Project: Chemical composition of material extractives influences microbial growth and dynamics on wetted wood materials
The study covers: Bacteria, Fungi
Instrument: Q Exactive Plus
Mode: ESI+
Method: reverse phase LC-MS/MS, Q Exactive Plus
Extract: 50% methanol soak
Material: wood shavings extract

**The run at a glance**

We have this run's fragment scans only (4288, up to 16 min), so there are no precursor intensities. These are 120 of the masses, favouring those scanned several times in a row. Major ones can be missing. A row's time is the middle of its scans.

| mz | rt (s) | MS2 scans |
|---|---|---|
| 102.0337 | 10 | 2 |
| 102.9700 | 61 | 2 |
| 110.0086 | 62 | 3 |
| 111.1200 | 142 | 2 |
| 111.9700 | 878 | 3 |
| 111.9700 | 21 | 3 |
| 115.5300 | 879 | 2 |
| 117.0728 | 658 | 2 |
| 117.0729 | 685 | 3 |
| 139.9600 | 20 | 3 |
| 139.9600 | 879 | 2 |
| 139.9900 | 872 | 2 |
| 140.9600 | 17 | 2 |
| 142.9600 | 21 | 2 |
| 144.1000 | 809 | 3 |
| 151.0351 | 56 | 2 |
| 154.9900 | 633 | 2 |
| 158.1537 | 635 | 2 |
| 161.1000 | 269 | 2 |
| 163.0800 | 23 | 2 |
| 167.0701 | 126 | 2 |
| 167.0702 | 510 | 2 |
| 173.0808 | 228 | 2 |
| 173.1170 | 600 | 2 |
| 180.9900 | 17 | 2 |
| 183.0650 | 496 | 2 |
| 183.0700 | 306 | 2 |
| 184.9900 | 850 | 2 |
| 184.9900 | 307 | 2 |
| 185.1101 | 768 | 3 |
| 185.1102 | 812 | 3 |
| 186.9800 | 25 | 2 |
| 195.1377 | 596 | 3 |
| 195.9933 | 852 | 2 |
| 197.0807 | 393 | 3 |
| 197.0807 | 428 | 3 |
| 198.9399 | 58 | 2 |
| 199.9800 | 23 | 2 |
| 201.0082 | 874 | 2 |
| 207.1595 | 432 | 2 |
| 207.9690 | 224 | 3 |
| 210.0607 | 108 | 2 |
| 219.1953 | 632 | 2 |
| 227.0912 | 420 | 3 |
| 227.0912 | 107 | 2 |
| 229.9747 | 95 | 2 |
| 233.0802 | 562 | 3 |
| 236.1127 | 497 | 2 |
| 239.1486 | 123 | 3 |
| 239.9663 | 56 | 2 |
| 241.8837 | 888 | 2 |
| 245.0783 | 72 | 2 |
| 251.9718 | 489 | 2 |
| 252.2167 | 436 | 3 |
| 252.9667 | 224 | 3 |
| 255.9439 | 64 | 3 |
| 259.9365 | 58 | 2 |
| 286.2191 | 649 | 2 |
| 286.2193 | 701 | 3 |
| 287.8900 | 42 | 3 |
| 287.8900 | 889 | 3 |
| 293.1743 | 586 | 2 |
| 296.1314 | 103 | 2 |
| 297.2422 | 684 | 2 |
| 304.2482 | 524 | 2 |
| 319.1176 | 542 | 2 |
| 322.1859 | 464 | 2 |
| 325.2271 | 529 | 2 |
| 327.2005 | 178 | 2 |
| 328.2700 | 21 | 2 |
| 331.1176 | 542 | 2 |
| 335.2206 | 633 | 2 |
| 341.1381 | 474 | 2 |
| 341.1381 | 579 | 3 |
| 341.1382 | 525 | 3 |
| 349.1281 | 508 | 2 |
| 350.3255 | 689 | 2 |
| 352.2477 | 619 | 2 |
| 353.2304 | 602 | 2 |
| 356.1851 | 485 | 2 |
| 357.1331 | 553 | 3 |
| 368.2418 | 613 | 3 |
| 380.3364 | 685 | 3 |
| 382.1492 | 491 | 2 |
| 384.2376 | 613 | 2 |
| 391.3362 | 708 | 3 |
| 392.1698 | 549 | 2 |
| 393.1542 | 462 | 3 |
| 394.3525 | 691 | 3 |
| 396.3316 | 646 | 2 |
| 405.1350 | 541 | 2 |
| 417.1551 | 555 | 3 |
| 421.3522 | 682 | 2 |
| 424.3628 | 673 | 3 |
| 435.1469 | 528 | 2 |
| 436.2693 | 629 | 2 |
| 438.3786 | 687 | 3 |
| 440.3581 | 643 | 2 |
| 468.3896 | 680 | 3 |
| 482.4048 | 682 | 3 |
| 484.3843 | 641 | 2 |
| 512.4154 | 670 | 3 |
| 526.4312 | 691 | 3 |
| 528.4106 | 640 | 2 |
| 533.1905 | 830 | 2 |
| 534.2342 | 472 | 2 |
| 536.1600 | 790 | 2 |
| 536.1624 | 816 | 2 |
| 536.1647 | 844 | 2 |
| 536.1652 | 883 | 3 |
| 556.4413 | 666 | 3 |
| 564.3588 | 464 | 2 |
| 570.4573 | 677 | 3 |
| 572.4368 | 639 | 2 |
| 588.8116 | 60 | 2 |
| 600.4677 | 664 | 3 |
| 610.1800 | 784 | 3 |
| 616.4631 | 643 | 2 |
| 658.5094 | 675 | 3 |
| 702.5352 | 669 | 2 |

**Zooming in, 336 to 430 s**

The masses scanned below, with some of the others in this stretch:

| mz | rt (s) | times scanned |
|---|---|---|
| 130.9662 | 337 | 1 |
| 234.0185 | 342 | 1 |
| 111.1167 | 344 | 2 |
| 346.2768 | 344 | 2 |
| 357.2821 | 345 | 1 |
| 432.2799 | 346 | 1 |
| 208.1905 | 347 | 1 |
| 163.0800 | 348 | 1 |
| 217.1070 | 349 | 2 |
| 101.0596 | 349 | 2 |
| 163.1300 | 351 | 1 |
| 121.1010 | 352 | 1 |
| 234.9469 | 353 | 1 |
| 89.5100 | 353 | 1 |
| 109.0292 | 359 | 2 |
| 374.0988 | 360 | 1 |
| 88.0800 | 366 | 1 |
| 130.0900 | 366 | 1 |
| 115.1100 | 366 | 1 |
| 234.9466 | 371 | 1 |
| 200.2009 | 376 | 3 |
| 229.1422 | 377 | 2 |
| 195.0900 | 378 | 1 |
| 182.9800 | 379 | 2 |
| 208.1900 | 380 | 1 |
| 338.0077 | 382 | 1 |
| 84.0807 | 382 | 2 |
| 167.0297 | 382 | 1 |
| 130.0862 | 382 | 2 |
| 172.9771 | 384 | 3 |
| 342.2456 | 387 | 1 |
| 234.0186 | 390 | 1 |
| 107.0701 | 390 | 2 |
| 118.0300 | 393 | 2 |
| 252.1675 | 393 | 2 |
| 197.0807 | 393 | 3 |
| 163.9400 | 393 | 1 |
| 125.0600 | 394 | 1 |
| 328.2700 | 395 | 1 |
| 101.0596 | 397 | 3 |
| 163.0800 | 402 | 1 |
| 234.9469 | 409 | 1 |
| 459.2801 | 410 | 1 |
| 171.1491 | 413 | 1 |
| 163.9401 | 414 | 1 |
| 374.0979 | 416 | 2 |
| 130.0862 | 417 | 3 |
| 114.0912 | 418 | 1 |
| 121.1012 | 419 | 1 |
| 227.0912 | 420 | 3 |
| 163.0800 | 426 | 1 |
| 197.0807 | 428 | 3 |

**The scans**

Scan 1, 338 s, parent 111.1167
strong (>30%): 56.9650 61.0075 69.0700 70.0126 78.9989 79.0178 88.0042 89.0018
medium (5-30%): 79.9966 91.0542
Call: Neutral losses: C3H6 to 69.0700. Small ions: 69.0700 C5H9+. No formula scored well. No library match.

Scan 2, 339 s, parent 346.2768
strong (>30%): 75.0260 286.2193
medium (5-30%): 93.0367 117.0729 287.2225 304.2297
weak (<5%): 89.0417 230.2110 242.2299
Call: Neutral losses: C3H6 to 304.2297. Candidate ion formulas, none certain: C19H40NO2S+, score 0.67. If right, neutral C19H39NO2S, [M+H]+. Under C19H40NO2S+: fragment formulas: 304.2297 C16H34NO2S+, 286.2193 C16H32NOS+, 75.0260 C3H7S+. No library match.

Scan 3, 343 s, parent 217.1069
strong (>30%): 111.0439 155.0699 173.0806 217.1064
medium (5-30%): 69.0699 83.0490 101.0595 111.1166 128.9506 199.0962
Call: Assigned ions: 173.0806 C8H13O4+, 155.0699 C8H11O3+, 111.0439 C6H7O2+, 83.0490 C5H7O+. [M+H]+ of C10H16O5; best candidate, uncertain: Lactone G (AA-DEG), O=C1CCCCC(=O)OCCOCCO1.
Candidates for C10H16O5 [M+H]+, with the chance of each: Lactone G (AA-DEG), O=C1CCCCC(=O)OCCOCCO1: 60%; none of these: 40%

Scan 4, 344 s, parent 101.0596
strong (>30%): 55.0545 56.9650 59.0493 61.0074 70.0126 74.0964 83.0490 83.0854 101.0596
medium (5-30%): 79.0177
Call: Neutral losses: H2O to 83.0490, C2H2O to 59.0493, CH2O2 to 55.0545. Fragments: 83.0490 C5H7O+, 59.0493 C3H7O+, 55.0545 C4H7+. Ion formula C5H9O2+; adduct and structure open. May be an in-source fragment.

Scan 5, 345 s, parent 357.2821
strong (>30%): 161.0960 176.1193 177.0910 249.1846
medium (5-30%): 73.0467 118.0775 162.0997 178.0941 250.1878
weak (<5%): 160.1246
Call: Tentative composition C20H38NO4+. The selected precursor is its M+1 isotope peak.

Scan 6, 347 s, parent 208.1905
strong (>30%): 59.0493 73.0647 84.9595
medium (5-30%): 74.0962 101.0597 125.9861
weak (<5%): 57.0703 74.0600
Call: Tentative composition C10H26NO3+. Another ion of the same compound would help confirm this. Some main peaks are unassigned, so the spectrum may be mixed.

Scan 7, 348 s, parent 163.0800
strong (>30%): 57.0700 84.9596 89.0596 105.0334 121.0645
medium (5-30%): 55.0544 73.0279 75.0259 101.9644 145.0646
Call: Small ions: 89.0596 C4H9O2+, 73.0279 C3H5O2+, 57.0700 C4H9+, 55.0544 C4H7+. Possible markers: 89.0596 (polyethylene glycol unit). No formula scored well. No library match.

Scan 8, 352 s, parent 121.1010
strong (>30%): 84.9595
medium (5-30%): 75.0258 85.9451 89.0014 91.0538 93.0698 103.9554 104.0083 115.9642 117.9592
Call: Neutral losses: C2H4 to 93.0698. Peaks explained: 93.0698 C7H9+, 91.0538 C7H7+. Tentative composition C9H13+. Some main peaks are unassigned, so the spectrum may be mixed.

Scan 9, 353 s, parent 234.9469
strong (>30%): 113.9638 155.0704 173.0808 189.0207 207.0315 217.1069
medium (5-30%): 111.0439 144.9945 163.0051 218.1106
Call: Reads as iron adduct ion (FeC4H7N2O4S+).

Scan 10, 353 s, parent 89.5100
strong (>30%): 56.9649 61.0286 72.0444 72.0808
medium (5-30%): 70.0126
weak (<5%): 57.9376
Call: No formula scored well. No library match.

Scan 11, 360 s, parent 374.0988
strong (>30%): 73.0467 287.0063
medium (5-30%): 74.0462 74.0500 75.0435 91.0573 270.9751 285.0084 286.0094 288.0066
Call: Likely metal adduct ion.

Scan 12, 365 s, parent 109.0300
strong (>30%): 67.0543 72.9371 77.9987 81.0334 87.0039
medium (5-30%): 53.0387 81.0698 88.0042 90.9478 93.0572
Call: Assigned ions: 81.0334 C5H5O+, 53.0387 C4H5+. Tentative composition C6H5O2+. Some main peaks are unassigned, so the spectrum may be mixed.

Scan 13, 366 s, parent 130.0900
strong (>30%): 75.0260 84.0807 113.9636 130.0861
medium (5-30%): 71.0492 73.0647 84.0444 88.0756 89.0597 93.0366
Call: No formula scored well. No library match.

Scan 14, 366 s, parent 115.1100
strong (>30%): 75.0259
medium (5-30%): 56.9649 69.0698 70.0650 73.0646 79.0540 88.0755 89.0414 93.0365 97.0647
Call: Small ions: 70.0650 C4H8N+, 69.0698 C5H9+. No formula scored well. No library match.

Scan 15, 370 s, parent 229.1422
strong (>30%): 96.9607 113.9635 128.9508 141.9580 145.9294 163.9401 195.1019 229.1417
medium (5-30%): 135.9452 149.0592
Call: Likely inorganic or metal-containing ion. This scan alone may not settle the call.

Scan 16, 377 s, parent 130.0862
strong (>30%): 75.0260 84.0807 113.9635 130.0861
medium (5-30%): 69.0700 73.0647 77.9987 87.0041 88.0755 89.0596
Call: Neutral losses: CH2O2 to 84.0807. Assigned product ions: 84.0807 C5H10N+, 73.0647 C4H9O+. Ion C6H12NO2+, likely [M+H]+ of C6H11NO2; structure open.

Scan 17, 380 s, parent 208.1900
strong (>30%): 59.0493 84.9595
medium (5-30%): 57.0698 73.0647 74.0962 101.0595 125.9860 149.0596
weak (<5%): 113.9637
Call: Tentative composition C10H26NO3+. Another ion of the same compound would help confirm this. Some main peaks are unassigned, so the spectrum may be mixed.

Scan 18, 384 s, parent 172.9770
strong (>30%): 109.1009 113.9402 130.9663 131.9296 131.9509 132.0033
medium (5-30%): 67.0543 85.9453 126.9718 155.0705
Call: Reads as iron adduct ion (FeC4H7NO3+).

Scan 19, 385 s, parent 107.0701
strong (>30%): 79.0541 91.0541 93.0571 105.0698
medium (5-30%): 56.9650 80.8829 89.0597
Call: Neutral losses: H2O to 89.0597. Ion formula C4H11O3+; adduct and structure open. Some main peaks are unassigned, so the spectrum may be mixed.

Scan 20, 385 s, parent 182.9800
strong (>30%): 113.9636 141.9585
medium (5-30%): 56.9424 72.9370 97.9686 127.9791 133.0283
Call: Likely inorganic or metal-containing ion.

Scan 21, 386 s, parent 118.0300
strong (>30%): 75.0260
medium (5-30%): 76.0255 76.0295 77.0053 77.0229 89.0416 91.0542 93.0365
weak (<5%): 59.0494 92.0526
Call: Fragments: 77.0053 C2H5OS+, 75.0260 C3H7S+, 59.0494 C3H7O+. Tentative composition C4H8NOS+.

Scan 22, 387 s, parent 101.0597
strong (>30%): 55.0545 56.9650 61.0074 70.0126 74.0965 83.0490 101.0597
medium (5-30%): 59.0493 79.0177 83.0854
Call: Neutral losses: H2O to 83.0490, C2H2O to 59.0493, CH2O2 to 55.0545. Ion formula C5H9O2+; adduct and structure open. May be an in-source fragment.

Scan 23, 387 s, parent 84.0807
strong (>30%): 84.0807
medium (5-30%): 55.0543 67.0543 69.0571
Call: Neutral losses: NH3 to 67.0543. Peaks explained: 67.0543 C5H7+, 55.0543 C4H7+. Ion C5H10N+, likely [M+H]+ of C5H9N; structure open.
Candidates for C5H9N [M+H]+, with the chance of each: 3,3-dimethylcyclopropen-1-amine, CC1(C)C=C1N: 27%; 1-Piperideine, C1=NCCCC1: 10%; 2-methyl-5-azabicyclo[2.1.0]pentane, CC1CC2NC12: 9%; 1,2,3,6-Tetrahydropyridine, C1=CCNCC1: 6%; 2,3-Dihydro-3-methyl-1H-pyrrole, CC1C=CNC1: 6%; none of these: 42%

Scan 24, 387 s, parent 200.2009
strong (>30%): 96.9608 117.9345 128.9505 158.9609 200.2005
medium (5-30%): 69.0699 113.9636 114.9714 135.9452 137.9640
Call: Tentative composition C12H26NO+. This spectrum alone may not be enough to confirm it. Some main peaks are unassigned, so the spectrum may be mixed.

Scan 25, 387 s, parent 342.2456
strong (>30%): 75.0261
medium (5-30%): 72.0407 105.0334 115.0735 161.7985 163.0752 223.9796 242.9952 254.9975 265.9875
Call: Assigned ions: 163.0752 C10H11O2+, 105.0334 C7H5O+, 75.0261 C3H7S+. Tentative composition C19H36NO2S+.

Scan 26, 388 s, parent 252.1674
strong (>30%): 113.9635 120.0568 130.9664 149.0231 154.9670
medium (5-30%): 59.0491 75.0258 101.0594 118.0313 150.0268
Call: Small ions: 59.0491 C3H7O+. No formula scored well. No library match.

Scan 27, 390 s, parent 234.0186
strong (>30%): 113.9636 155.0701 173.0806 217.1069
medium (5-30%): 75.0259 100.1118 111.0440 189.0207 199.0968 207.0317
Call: No formula scored well. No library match.

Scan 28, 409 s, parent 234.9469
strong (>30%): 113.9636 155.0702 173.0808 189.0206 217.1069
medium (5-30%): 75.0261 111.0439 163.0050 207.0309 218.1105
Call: Reads as iron adduct ion (FeC4H7N2O4S+).

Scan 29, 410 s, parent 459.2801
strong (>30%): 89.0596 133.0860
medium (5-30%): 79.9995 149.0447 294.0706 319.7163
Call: Likely decaethylene glycol, OCCOCCOCCOCCOCCOCCOCCOCCOCCOCCO (C20H42O11, [M+H]+). Likely class: Organooxygen compounds.
Candidates for C20H42O11 [M+H]+, with the chance of each: decaethylene glycol, OCCOCCOCCOCCOCCOCCOCCOCCOCCOCCO: 84%; none of these: 16%

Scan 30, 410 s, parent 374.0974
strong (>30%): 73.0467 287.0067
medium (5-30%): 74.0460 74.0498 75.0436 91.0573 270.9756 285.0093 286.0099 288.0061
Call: Likely metal adduct ion.

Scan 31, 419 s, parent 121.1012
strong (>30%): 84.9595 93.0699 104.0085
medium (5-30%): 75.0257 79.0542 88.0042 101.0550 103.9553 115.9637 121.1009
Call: Neutral losses: C2H4 to 93.0699, C3H6 to 79.0542. Fragments: 93.0699 C7H9+, 79.0542 C6H7+. Tentative composition C9H13+. Some main peaks are unassigned, so the spectrum may be mixed.

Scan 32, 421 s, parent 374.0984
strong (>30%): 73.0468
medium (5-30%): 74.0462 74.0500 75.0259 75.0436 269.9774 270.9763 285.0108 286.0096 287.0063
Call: Likely metal adduct ion.

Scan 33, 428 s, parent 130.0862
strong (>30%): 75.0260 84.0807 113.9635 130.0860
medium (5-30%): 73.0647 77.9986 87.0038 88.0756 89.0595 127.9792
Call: Neutral losses: CH2O2 to 84.0807. Assigned ions: 89.0595 C4H9O2+, 88.0756 C4H10NO+, 84.0807 C5H10N+, 73.0647 C4H9O+. Ion C6H12NO2+, likely [M+H]+ of C6H11NO2; structure open.

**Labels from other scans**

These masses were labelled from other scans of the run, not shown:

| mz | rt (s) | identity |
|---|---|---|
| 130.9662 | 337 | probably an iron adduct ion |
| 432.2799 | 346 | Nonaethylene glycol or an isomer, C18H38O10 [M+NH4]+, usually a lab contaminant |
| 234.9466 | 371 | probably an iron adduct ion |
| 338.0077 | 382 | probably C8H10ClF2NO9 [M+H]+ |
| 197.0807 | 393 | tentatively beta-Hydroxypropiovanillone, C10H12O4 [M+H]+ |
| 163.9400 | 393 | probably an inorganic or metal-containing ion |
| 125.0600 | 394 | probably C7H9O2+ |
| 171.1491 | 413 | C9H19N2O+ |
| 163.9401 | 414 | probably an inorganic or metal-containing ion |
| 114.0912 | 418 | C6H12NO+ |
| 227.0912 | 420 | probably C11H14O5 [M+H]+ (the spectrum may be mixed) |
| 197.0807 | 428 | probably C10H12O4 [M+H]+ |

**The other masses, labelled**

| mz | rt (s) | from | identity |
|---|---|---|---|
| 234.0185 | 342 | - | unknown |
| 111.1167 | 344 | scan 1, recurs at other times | unknown (perhaps background, or a peak's tail) |
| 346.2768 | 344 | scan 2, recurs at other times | unknown (perhaps background, or a peak's tail) |
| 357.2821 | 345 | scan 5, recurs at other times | perhaps an isotope peak of C20H38NO4+ (perhaps background, or a peak's tail) |
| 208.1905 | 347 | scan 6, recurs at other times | tentatively C10H26NO3+ (the spectrum may be mixed) (perhaps background, or a peak's tail) |
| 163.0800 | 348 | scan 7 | unknown |
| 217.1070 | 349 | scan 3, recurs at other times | tentatively Lactone G (AA-DEG), C10H16O5 [M+H]+, usually a lab contaminant (perhaps background, or a peak's tail) |
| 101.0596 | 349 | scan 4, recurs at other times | probably C5H9O2+ (perhaps background, or a peak's tail) |
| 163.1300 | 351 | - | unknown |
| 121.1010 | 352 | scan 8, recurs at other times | tentatively C9H13+ (the spectrum may be mixed) (perhaps background, or a peak's tail) |
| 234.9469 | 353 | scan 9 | probably an iron adduct ion |
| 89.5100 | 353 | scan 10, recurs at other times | unknown (perhaps background, or a peak's tail) |
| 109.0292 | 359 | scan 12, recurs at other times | tentatively C6H5O2+ (the spectrum may be mixed) (perhaps background, or a peak's tail) |
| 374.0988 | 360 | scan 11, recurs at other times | probably a metal adduct ion (perhaps background, or a peak's tail) |
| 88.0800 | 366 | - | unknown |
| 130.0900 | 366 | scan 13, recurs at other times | unknown (perhaps background, or a peak's tail) |
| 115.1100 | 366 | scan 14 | unknown |
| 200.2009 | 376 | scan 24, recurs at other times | tentatively C12H26NO+ (the spectrum may be mixed) (perhaps background, or a peak's tail) |
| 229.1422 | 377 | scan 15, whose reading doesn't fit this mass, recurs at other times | unknown (perhaps background, or a peak's tail) |
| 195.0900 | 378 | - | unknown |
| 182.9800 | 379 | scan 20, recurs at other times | probably an inorganic or metal-containing ion (perhaps background, or a peak's tail) |
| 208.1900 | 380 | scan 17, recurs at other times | tentatively C10H26NO3+ (the spectrum may be mixed) (perhaps background, or a peak's tail) |
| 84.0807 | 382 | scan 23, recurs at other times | probably C5H9N [M+H]+ (perhaps background, or a peak's tail) |
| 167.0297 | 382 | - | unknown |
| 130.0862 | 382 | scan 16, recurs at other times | probably C6H11NO2 [M+H]+ (perhaps background, or a peak's tail) |
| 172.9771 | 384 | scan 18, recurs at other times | probably an iron adduct ion (perhaps background, or a peak's tail) |
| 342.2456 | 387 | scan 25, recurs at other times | tentatively C19H36NO2S+ (perhaps background, or a peak's tail) |
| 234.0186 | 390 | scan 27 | unknown |
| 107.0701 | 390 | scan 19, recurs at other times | probably C4H11O3+ (the spectrum may be mixed) (perhaps background, or a peak's tail) |
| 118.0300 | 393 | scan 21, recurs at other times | tentatively C4H8NOS+ (perhaps background, or a peak's tail) |
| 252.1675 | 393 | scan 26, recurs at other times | unknown (perhaps background, or a peak's tail) |
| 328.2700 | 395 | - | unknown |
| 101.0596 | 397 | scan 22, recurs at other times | probably C5H9O2+ (perhaps background, or a peak's tail) |
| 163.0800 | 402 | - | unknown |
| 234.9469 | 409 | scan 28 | probably an iron adduct ion |
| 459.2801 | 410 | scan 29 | likely decaethylene glycol, C20H42O11 [M+H]+, usually a lab contaminant |
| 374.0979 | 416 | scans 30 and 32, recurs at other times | probably a metal adduct ion (perhaps background, or a peak's tail) |
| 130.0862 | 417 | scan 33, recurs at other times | probably C6H11NO2 [M+H]+ (perhaps background, or a peak's tail) |
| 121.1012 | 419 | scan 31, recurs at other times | tentatively C9H13+ (the spectrum may be mixed) (perhaps background, or a peak's tail) |
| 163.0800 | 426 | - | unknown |